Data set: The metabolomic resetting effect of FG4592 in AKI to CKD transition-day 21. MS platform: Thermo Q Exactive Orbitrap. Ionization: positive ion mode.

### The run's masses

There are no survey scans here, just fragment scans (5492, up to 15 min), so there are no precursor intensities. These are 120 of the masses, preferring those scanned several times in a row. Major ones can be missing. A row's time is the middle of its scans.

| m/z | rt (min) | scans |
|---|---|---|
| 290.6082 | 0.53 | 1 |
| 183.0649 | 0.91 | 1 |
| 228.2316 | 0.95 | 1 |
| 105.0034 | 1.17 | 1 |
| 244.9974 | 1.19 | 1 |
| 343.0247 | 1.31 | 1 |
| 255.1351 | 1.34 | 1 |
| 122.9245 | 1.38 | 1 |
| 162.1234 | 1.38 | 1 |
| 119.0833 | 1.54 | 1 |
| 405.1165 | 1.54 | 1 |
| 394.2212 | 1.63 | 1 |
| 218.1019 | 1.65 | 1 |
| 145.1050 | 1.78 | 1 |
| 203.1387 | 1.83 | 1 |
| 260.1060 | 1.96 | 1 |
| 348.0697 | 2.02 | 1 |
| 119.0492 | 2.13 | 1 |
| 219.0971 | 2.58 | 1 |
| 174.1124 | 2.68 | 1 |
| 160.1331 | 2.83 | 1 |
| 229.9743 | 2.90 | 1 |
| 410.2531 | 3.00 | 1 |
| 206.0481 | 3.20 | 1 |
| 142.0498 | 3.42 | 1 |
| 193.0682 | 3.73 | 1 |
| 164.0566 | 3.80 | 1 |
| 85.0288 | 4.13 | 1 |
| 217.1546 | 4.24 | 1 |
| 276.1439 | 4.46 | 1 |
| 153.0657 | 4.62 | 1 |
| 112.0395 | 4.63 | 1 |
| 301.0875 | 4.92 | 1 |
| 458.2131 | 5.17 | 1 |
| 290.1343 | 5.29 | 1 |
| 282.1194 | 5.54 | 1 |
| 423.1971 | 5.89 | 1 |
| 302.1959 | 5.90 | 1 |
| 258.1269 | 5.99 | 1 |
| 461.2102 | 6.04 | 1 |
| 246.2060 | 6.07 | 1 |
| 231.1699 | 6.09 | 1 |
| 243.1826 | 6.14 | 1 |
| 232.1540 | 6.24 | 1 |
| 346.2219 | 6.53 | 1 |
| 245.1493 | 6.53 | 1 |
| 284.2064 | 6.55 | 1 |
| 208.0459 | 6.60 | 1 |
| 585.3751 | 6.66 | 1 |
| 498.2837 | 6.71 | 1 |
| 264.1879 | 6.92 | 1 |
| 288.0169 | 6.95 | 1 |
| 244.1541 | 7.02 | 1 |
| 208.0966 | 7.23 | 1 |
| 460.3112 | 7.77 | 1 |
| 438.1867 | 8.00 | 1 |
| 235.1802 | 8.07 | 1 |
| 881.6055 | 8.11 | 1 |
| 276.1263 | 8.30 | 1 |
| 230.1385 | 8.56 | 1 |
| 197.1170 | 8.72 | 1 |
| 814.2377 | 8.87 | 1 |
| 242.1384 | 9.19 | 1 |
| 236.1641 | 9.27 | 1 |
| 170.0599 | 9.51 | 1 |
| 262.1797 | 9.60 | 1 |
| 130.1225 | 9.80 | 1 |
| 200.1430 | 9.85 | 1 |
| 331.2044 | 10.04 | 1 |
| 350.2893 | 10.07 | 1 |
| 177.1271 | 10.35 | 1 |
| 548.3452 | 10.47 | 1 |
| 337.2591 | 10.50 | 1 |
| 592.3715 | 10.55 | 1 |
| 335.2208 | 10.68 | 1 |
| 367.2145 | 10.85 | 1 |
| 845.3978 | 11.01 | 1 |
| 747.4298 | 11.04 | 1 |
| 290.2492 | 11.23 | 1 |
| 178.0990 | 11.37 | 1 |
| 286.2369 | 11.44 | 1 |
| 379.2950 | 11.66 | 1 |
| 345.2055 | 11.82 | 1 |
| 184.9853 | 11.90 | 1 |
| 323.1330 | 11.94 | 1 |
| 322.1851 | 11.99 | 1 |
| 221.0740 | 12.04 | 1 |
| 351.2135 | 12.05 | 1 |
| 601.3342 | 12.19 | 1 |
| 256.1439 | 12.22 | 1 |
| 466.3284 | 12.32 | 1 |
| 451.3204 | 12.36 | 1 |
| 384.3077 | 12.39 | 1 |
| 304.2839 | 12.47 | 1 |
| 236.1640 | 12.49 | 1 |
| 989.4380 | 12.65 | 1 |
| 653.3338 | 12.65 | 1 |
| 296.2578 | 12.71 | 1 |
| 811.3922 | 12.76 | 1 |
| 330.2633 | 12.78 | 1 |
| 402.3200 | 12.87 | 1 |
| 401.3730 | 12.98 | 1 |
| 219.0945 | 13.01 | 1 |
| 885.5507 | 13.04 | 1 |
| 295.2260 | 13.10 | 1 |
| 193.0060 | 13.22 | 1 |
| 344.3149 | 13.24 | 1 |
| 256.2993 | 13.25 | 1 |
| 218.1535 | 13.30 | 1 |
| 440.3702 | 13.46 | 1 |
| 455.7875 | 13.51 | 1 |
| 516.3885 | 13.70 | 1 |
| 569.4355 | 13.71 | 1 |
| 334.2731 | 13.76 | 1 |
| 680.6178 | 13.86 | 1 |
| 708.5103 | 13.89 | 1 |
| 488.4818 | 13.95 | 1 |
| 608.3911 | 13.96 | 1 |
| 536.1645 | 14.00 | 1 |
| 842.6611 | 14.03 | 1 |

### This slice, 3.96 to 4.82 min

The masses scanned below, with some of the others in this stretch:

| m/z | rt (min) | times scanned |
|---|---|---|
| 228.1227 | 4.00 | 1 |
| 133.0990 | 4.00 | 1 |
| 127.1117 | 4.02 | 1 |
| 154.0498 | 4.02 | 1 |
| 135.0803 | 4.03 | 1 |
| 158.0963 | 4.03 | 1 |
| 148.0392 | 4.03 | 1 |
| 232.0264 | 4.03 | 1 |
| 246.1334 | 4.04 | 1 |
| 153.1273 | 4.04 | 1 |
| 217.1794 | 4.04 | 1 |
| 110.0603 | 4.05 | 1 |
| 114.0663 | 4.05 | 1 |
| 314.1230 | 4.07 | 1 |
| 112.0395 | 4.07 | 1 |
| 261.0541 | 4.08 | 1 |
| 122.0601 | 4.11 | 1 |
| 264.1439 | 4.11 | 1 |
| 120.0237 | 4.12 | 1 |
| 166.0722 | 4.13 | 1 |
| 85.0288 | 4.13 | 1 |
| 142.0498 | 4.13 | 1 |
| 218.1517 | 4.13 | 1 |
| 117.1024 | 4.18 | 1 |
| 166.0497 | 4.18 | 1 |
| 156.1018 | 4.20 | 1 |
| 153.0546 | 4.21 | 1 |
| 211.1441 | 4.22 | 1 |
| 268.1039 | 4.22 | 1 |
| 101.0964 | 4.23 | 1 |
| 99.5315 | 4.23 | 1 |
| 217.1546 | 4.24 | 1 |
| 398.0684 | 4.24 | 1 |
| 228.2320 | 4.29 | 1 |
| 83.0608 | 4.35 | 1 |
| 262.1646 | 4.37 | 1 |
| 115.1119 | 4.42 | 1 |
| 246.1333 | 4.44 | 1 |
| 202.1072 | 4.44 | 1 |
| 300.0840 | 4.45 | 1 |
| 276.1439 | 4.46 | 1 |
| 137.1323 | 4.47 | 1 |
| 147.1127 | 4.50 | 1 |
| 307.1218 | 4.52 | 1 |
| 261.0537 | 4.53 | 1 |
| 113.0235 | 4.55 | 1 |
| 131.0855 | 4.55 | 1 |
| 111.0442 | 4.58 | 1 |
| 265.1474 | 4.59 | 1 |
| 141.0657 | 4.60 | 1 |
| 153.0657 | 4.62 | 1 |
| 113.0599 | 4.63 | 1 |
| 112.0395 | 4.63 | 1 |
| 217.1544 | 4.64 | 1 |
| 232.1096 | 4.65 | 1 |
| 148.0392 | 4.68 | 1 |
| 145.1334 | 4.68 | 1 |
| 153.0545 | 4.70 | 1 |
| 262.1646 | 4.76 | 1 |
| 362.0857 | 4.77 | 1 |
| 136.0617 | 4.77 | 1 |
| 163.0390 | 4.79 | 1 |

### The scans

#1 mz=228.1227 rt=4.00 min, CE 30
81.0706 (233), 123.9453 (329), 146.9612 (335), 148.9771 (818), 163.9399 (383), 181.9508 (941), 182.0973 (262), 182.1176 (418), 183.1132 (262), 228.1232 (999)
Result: Tentative composition C11H18NO4+. The call may need more than this one scan. The spectrum may be mixed.

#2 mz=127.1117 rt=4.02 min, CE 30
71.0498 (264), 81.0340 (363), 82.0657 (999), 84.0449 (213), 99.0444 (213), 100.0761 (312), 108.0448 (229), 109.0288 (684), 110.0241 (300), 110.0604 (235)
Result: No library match. No formula scored well. Small ions: 82.0657 C5H8N+, 71.0498 C4H7O+. The spectrum may be mixed.

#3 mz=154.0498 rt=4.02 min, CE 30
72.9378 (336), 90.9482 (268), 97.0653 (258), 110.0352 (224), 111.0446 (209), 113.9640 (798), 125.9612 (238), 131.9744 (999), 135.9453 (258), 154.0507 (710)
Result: C7H8NO3+; most likely C7H7NO3 as [M+H]+. No structure assigned. The spectrum may be mixed.

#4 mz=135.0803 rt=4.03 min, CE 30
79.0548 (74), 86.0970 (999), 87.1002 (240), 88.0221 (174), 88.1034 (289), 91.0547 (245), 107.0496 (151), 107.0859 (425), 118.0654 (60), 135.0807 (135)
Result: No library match. No formula scored well. Neutral losses: CO to 107.0859. Small ions: 107.0859 C8H11+, 107.0496 C7H7O+, 91.0547 C7H7+, 86.0970 C5H12N+, 79.0548 C6H7+. Commonly read as 91.0547 (benzyl or tropylium), 86.0970 (leucine or isoleucine immonium), though other structures fit. The spectrum may be mixed.

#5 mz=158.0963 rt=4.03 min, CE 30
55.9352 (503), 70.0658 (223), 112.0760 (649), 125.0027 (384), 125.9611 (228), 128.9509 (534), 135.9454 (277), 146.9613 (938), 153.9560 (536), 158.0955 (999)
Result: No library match. No formula scored well. Small ions: 70.0658 C4H8N+. Commonly read as 70.0658 (proline immonium), though other structures fit. The spectrum may be mixed.

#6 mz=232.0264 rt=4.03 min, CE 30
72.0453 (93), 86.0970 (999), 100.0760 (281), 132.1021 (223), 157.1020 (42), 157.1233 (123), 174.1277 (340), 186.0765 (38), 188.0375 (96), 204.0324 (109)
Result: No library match. No formula scored well. Neutral losses: CO to 204.0324.

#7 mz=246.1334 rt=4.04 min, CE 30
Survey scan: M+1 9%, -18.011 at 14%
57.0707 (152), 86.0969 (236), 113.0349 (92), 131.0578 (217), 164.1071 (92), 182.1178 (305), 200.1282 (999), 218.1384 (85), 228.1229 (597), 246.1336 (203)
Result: Ion formula C11H20NO5+; adduct and structure open. Confidence 1.00. Class: Carboxylic acids and derivatives.
Assigned peaks:
m/z 57.0707 C4H9+ (loss of C7H11NO5)
m/z 86.0969 C5H12N+ (loss of C6H8O5)
m/z 164.1071 C10H14NO+
m/z 182.1178 C10H16NO2+ (loss of CH2O2 + H2O)
m/z 200.1282 C10H18NO3+ (loss of CH2O2)
m/z 218.1384 C10H20NO4+ (loss of CO)
m/z 228.1229 C11H18NO4+ (loss of H2O)
m/z 246.1336 C11H20NO5+ (precursor)

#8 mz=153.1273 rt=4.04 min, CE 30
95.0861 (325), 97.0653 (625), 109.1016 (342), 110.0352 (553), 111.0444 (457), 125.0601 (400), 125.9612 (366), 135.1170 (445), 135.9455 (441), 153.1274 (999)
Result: Ion formula C10H17O+; adduct and structure open. The spectrum may be mixed.

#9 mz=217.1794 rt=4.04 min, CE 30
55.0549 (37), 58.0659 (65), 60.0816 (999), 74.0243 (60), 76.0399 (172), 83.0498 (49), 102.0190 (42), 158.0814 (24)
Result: Tentative composition C12H25O3+. Another ion of the same compound would help confirm this. The spectrum may be mixed.

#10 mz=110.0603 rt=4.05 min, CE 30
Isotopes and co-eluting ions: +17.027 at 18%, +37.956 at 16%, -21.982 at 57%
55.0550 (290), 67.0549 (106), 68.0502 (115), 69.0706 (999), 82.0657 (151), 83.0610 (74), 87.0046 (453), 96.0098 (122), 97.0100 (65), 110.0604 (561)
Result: Tentative composition C6H8NO+. The call may need more than this one scan. Some main peaks are unassigned, so the spectrum may be mixed.

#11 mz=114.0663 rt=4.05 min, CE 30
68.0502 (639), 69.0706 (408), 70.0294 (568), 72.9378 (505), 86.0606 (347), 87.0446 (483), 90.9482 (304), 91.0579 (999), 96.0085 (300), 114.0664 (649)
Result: Tentative composition C4H8N3O+. The call may need more than this one scan. The spectrum may be mixed.

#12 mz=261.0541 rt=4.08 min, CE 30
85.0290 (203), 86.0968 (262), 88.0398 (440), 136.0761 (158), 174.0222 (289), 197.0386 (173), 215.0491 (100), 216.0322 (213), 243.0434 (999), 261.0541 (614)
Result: Ion formula C9H13N2O5S+; adduct and structure open. Confidence 1.00. Class: Carboxylic acids and derivatives.
Assigned peaks:
m/z 85.0290 C4H5O2+ (loss of C5H8N2O3S)
m/z 88.0398 C3H6NO2+ (loss of C6H7NO3S)
m/z 136.0761 C8H10NO+ (loss of CH3NO4S)
m/z 174.0222 C6H8NO3S+ (loss of C3H5NO2)
m/z 197.0386 C8H9N2O2S+ (loss of CH2O2 + H2O)
m/z 215.0491 C8H11N2O3S+ (loss of CH2O2)
m/z 216.0322 C8H10NO4S+ (loss of CH3NO)
m/z 243.0434 C9H11N2O4S+ (loss of H2O)
m/z 261.0541 C9H13N2O5S+ (precursor)

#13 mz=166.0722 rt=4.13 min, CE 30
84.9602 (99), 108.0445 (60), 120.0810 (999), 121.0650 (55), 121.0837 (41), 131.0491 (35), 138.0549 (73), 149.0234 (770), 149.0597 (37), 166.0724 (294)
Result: Tentative composition C6H8N5O+. The call may need more than this one scan. Some main peaks are unassigned, so the spectrum may be mixed. The spectrum may be mixed.

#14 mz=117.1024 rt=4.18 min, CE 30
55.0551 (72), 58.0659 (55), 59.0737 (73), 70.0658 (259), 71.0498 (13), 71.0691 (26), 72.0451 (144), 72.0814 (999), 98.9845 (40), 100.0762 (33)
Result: Ion formula C5H13N2O+; adduct and structure open. Confidence 1.00.
Assigned peaks:
m/z 55.0551 C4H7+ (loss of CH6N2O)
m/z 58.0659 C3H8N+ (loss of C2H5NO)
m/z 70.0658 C4H8N+ (loss of CH5NO)
m/z 72.0451 C3H6NO+ (loss of C2H7N)
m/z 72.0814 C4H10N+ (loss of CH3NO)

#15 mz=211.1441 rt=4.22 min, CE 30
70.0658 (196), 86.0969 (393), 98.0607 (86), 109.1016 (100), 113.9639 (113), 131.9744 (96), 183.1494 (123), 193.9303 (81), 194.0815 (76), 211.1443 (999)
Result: Tentative composition C11H19N2O2+. Confidence 0.84. Class: Carboxylic acids and derivatives. The spectrum may be mixed.
Assigned peaks:
m/z 70.0658 C4H8N+ (loss of C7H11NO2)
m/z 86.0969 C5H12N+ (loss of C6H7NO2)
m/z 98.0607 C5H8NO+ (loss of C6H11NO)
m/z 109.1016 C8H13+ (loss of C3H6N2O2)
m/z 183.1494 C10H19N2O+ (loss of CO)
m/z 211.1443 C11H19N2O2+ (precursor)

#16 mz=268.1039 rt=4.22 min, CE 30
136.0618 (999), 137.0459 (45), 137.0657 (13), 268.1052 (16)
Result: [M+H]+ of C10H13N5O4: Adenosine, Nc1ncnc2c1ncn2C1OC(CO)C(O)C1O. Confidence 0.92. Class: Purine nucleosides.
Chance of each structure for C10H13N5O4 [M+H]+:
Adenosine, Nc1ncnc2c1ncn2C1OC(CO)C(O)C1O, p=92%
none of these, p=8%
Assigned peaks:
m/z 136.0618 C5H6N5+ protonated adenine
m/z 137.0459 C5H5N4O+ (loss of C5H9NO3)
m/z 268.1052 C10H14N5O4+ (precursor)

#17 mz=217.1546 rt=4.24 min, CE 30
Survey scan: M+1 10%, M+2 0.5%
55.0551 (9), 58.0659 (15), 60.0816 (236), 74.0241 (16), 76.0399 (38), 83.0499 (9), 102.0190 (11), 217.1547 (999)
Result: Ion formula C10H21N2O3+; adduct and structure open. Confidence 1.00. Class: Carboxylic acids and derivatives.
Assigned peaks:
m/z 58.0659 C3H8N+ (loss of C7H13NO3)
m/z 60.0816 C3H10N+ (loss of C7H11NO3)
m/z 74.0241 C2H4NO2+ (loss of C8H17NO)
m/z 76.0399 C2H6NO2+ (loss of C8H15NO)
m/z 102.0190 C3H4NO3+ (loss of C7H17N)
m/z 217.1547 C10H21N2O3+ (precursor)

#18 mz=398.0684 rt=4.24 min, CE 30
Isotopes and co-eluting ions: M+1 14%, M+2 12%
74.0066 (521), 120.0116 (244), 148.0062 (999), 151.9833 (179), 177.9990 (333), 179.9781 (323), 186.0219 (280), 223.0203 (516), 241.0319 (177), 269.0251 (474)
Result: C12H20N3O8S2+; most likely C12H19N3O8S2 as [M+H]+. No structure assigned. Confidence 0.99. Class: Carboxylic acids and derivatives.
Chance of each structure for C12H19N3O8S2 [M+H]+:
NC(CCC(=O)NC(CSSCC(NC=O)C(=O)O)C(=O)O)C(=O)O (in silico), p=15%
none of these, p=85%
Assigned peaks:
m/z 74.0066 C2H4NS+
m/z 120.0116 C3H6NO2S+
m/z 148.0062 C4H6NO3S+
m/z 186.0219 C7H8NO3S+
m/z 241.0319 C6H13N2O4S2+ (loss of C6H7NO4)

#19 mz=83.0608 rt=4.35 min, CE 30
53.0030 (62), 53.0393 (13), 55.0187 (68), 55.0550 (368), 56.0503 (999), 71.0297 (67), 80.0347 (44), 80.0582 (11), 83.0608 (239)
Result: Tentative composition C4H7N2+. Confidence 0.83.
Chance of each structure for C4H6N2 [M+H]+:
Fomepizole, Cc1cn[nH]c1, p=10%
4-methylimidazole, Cc1cnc[nH]1, p=7%
1-Methylimidazole, Cn1ccnc1, p=5%
2-Methylimidazole, Cc1ncc[nH]1, p=4%
none of these, p=74%
Assigned peaks:
m/z 56.0503 C3H6N+ (loss of HCN)
m/z 83.0608 C4H7N2+ (precursor)

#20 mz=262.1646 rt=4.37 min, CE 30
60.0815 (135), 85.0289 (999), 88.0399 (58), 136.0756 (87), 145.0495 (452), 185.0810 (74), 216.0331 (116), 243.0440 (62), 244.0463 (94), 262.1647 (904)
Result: acylcarnitine; CAR 5:0;O; C12H23NO5; [M+H]+. The places of the oxygens and of any double bond are not determined.
Assigned peaks:
m/z 60.0815 C3H10N+
m/z 85.0289 C4H5O2+ (loss of C8H19NO3)
m/z 88.0399 C3H6NO2+ (loss of C9H18O3)
m/z 136.0756 C8H10NO+
m/z 145.0495 C6H9O4+ (loss of C6H15NO)
m/z 185.0810 C9H13O4+
m/z 262.1647 C12H24NO5+ (precursor)

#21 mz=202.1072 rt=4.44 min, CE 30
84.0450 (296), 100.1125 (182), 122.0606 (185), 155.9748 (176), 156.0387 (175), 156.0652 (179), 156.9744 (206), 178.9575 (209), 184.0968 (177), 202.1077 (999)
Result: C9H16NO4+; most likely C9H15NO4 as [M+H]+. No structure assigned. Confidence 0.71. The spectrum may be mixed.
Assigned peaks:
m/z 84.0450 C4H6NO+ (loss of C5H10O3)
m/z 100.1125 C6H14N+ (loss of C3H2O4)
m/z 122.0606 C7H8NO+
m/z 156.0652 C7H10NO3+ (loss of C2H6O)
m/z 184.0968 C9H14NO3+ (loss of H2O)
m/z 202.1077 C9H16NO4+ (precursor)

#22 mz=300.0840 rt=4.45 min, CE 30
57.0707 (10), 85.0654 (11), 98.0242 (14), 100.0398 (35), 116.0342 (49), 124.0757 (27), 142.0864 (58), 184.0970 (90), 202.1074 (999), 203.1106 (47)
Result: [M+H]+ of C9H18NO8P; best candidate, uncertain: Phosphopantothenic acid, CC(C)(COP(=O)(O)O)C(O)C(=O)NCCC(=O)O. Confidence 0.68. Class: Carboxylic acids and derivatives.
Chance of each structure for C9H18NO8P [M+H]+:
Phosphopantothenic acid, CC(C)(COP(=O)(O)O)C(O)C(=O)NCCC(=O)O, p=68%
none of these, p=32%
Assigned peaks:
m/z 116.0342 C4H6NO3+ (loss of C5H13O5P)
m/z 142.0864 C7H12NO2+ (loss of C2H7O6P)
m/z 202.1074 C9H16NO4+ (loss of H3PO4)

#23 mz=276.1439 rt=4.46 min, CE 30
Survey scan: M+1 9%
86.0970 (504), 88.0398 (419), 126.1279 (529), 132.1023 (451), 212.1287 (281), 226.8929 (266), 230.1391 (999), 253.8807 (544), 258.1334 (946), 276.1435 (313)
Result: Ion formula C12H22NO6+; adduct and structure open. Confidence 0.99. Class: Carboxylic acids and derivatives.
Assigned peaks:
m/z 86.0970 C5H12N+ (loss of C7H10O6)
m/z 88.0398 C3H6NO2+ (loss of C9H16O4)
m/z 126.1279 C8H16N+ (loss of C4H6O6)
m/z 132.1023 C6H14NO2+ (loss of C6H8O4)
m/z 212.1287 C11H18NO3+ (loss of CH2O2 + H2O)
m/z 230.1391 C11H20NO4+ (loss of CH2O2)
m/z 258.1334 C12H20NO5+ (loss of H2O)
m/z 276.1435 C12H22NO6+ (precursor)

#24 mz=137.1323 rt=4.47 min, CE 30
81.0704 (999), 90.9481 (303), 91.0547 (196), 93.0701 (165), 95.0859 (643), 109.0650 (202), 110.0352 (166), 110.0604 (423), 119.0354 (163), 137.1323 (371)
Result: Ion formula C10H17+; adduct and structure open. Confidence 1.00.
Assigned peaks:
m/z 81.0704 C6H9+ (loss of C4H8)
m/z 93.0701 C7H9+ (loss of C3H8)
m/z 95.0859 C7H11+ (loss of C3H6)
m/z 137.1323 C10H17+ (precursor)

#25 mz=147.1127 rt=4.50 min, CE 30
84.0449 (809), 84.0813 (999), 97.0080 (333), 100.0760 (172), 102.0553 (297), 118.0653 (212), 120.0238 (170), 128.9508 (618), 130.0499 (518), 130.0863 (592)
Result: Ion formula C6H15N2O2+; adduct and structure open. Confidence 0.99.
Assigned peaks:
m/z 84.0449 C4H6NO+
m/z 84.0813 C5H10N+ (loss of CH5NO2)
m/z 100.0760 C5H10NO+ (loss of CH5NO)
m/z 102.0553 C4H8NO2+ (loss of C2H7N)
m/z 130.0863 C6H12NO2+ (loss of NH3)

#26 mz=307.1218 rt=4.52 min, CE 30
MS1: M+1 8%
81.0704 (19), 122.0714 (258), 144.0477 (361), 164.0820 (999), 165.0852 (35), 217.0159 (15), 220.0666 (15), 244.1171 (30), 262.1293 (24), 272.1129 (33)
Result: C14H19N4O2S+; most likely C14H19N4O2S as [M]+. No structure assigned. Confidence 0.98.
Chance of each structure for C14H19N4O2S [M]+:
CC(=O)Nc1nc(C)ncc1C[n+]1csc(CCO)c1C (in silico), p=20%
CC(=O)OCCc1sc[n+](Cc2cnc(C)nc2N)c1C, p=9%
CC(=O)Nc1ccc(C[n+]2csc(CCO)c2C)c(N)n1, p=3%
none of these, p=68%
Assigned peaks:
m/z 122.0714 C6H8N3+ (loss of C8H11NO2S)
m/z 144.0477 C6H10NOS+ (loss of C8H9N3O)
m/z 164.0820 C8H10N3O+ (loss of C6H9NOS)

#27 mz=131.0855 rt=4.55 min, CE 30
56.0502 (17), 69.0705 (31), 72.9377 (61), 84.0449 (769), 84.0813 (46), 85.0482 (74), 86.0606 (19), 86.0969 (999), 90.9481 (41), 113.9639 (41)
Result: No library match. No formula scored well. The spectrum may be mixed.

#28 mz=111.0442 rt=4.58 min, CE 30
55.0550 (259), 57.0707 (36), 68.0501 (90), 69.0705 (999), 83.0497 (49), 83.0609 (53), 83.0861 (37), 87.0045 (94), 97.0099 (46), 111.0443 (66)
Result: C6H7O2+; most likely C6H6O2 as [M+H]+. No structure assigned. Some main peaks are unassigned, so the spectrum may be mixed. The spectrum may be mixed.

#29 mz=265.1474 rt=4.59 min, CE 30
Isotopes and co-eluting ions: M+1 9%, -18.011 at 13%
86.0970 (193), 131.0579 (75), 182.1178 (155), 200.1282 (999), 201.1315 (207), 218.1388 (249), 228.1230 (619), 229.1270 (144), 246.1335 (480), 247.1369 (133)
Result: C11H22NO6+; most likely C11H21NO6 as [M+H]+. No structure assigned. Confidence 0.84. Class: Carboxylic acids and derivatives. What was isolated is the M+1 isotope of that ion.

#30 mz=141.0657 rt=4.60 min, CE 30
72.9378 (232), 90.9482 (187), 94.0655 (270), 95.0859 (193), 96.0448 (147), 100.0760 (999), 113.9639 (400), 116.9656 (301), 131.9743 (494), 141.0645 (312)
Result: C6H9N2O2+; most likely C6H8N2O2 as [M+H]+. No structure assigned. Some main peaks are unassigned, so the spectrum may be mixed. The spectrum may be mixed.

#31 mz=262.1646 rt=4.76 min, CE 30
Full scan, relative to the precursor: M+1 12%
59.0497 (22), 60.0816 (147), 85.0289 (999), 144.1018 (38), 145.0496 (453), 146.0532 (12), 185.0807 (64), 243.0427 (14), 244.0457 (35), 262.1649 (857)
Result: Level 3: CAR 5:0;O | C12H23NO5 | [M+H]+. The places of the oxygens and of any double bond are not determined.
Assigned peaks:
m/z 60.0816 C3H10N+
m/z 85.0289 C4H5O2+ (loss of C8H19NO3)
m/z 145.0496 C6H9O4+ (loss of C6H15NO)
m/z 185.0807 C9H13O4+
m/z 262.1649 C12H24NO5+ (precursor)

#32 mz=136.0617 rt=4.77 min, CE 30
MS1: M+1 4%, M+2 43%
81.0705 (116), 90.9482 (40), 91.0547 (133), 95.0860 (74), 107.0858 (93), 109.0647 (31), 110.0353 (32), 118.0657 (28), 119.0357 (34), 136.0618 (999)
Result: Tentative composition C5H6N5+.

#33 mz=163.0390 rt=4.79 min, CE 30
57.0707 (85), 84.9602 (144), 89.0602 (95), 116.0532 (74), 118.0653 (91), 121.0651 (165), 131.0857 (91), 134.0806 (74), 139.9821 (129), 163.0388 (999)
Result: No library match. No formula scored well. Small ions: 89.0602 C4H9O2+. Commonly read as 89.0602 (polyethylene glycol unit), though other structures fit. The spectrum may be mixed.

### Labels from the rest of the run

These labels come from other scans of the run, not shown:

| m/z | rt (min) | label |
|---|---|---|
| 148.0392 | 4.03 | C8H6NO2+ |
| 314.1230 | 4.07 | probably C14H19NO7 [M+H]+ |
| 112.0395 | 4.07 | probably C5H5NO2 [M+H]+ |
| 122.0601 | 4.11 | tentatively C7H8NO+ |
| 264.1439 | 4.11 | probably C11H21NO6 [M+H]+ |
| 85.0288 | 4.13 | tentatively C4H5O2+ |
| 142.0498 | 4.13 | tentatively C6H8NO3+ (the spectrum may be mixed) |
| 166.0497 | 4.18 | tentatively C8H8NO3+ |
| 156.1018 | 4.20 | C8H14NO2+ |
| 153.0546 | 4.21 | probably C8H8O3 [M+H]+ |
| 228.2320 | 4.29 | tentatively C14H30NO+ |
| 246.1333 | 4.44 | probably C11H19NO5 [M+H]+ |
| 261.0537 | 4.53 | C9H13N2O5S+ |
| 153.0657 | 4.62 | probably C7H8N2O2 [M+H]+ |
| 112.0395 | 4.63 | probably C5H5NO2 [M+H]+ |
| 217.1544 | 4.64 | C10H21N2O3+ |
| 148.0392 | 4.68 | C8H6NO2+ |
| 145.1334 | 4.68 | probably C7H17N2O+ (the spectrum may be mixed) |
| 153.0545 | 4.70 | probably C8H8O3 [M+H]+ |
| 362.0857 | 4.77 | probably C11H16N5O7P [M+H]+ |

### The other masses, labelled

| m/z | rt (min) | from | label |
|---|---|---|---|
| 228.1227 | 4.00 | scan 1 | tentatively C11H18NO4+ (the spectrum may be mixed) |
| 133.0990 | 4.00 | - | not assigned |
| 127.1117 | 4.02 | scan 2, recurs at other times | not assigned (perhaps background, or a peak's tail) |
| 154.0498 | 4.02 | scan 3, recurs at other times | probably C7H7NO3 [M+H]+ (the spectrum may be mixed) (perhaps background, or a peak's tail) |
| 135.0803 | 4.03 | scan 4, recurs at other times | not assigned (perhaps background, or a peak's tail) |
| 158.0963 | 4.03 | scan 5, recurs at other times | not assigned (perhaps background, or a peak's tail) |
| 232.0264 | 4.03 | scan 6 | not assigned |
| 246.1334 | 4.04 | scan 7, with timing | probably [M+H-H2O]+ of the molecule that gives 264.1439 (C11H21NO6) |
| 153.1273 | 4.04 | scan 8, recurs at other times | probably C10H17O+ (the spectrum may be mixed) (perhaps background, or a peak's tail) |
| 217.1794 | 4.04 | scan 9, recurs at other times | tentatively C12H25O3+ (the spectrum may be mixed) (perhaps background, or a peak's tail) |
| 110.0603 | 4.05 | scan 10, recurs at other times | tentatively C6H8NO+ (the spectrum may be mixed) (perhaps background, or a peak's tail) |
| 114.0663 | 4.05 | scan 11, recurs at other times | tentatively C4H8N3O+ (the spectrum may be mixed) (perhaps background, or a peak's tail) |
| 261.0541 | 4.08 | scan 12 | C9H13N2O5S+ |
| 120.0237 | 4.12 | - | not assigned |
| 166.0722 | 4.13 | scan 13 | tentatively C6H8N5O+ (the spectrum may be mixed) |
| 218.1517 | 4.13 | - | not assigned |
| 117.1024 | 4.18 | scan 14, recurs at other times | C5H13N2O+ (perhaps background, or a peak's tail) |
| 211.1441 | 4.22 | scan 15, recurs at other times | tentatively C11H19N2O2+ (the spectrum may be mixed) (perhaps background, or a peak's tail) |
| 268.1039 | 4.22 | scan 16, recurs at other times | Adenosine, C10H13N5O4 [M+H]+ (perhaps background, or a peak's tail) |
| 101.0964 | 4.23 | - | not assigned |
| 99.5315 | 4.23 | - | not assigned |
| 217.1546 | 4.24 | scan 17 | C10H21N2O3+ |
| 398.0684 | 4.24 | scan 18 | probably C12H19N3O8S2 [M+H]+ |
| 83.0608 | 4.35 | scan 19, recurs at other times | tentatively C4H7N2+ (perhaps background, or a peak's tail) |
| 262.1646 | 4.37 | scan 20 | CAR 5:0;O, C12H23NO5 [M+H]+ |
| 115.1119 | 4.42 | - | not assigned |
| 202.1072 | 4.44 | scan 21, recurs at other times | probably C9H15NO4 [M+H]+ (the spectrum may be mixed) (perhaps background, or a peak's tail) |
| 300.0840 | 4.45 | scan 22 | tentatively Phosphopantothenic acid, C9H18NO8P [M+H]+ |
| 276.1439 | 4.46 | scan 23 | C12H22NO6+ |
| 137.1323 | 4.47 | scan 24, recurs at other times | C10H17+ (perhaps background, or a peak's tail) |
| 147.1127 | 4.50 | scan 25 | C6H15N2O2+ |
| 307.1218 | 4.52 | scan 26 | probably C14H19N4O2S [M]+ |
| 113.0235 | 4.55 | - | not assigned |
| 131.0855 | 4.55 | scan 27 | not assigned |
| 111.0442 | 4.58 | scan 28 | probably C6H6O2 [M+H]+ (the spectrum may be mixed) |
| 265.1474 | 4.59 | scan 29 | perhaps an isotope peak of C11H22NO6+ |
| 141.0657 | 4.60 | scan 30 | probably C6H8N2O2 [M+H]+ (the spectrum may be mixed) |
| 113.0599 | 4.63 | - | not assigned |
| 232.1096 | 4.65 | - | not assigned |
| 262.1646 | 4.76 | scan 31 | CAR 5:0;O, C12H23NO5 [M+H]+ |
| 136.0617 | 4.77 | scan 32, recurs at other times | tentatively C5H6N5+ (perhaps background, or a peak's tail) |
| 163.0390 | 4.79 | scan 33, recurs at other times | not assigned (perhaps background, or a peak's tail) |

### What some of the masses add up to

- At 4.11 min, 2 masses probably come from one molecule, C11H21NO6: 264.1439 [M+H]+ and 246.1334 [M+H-H2O]+.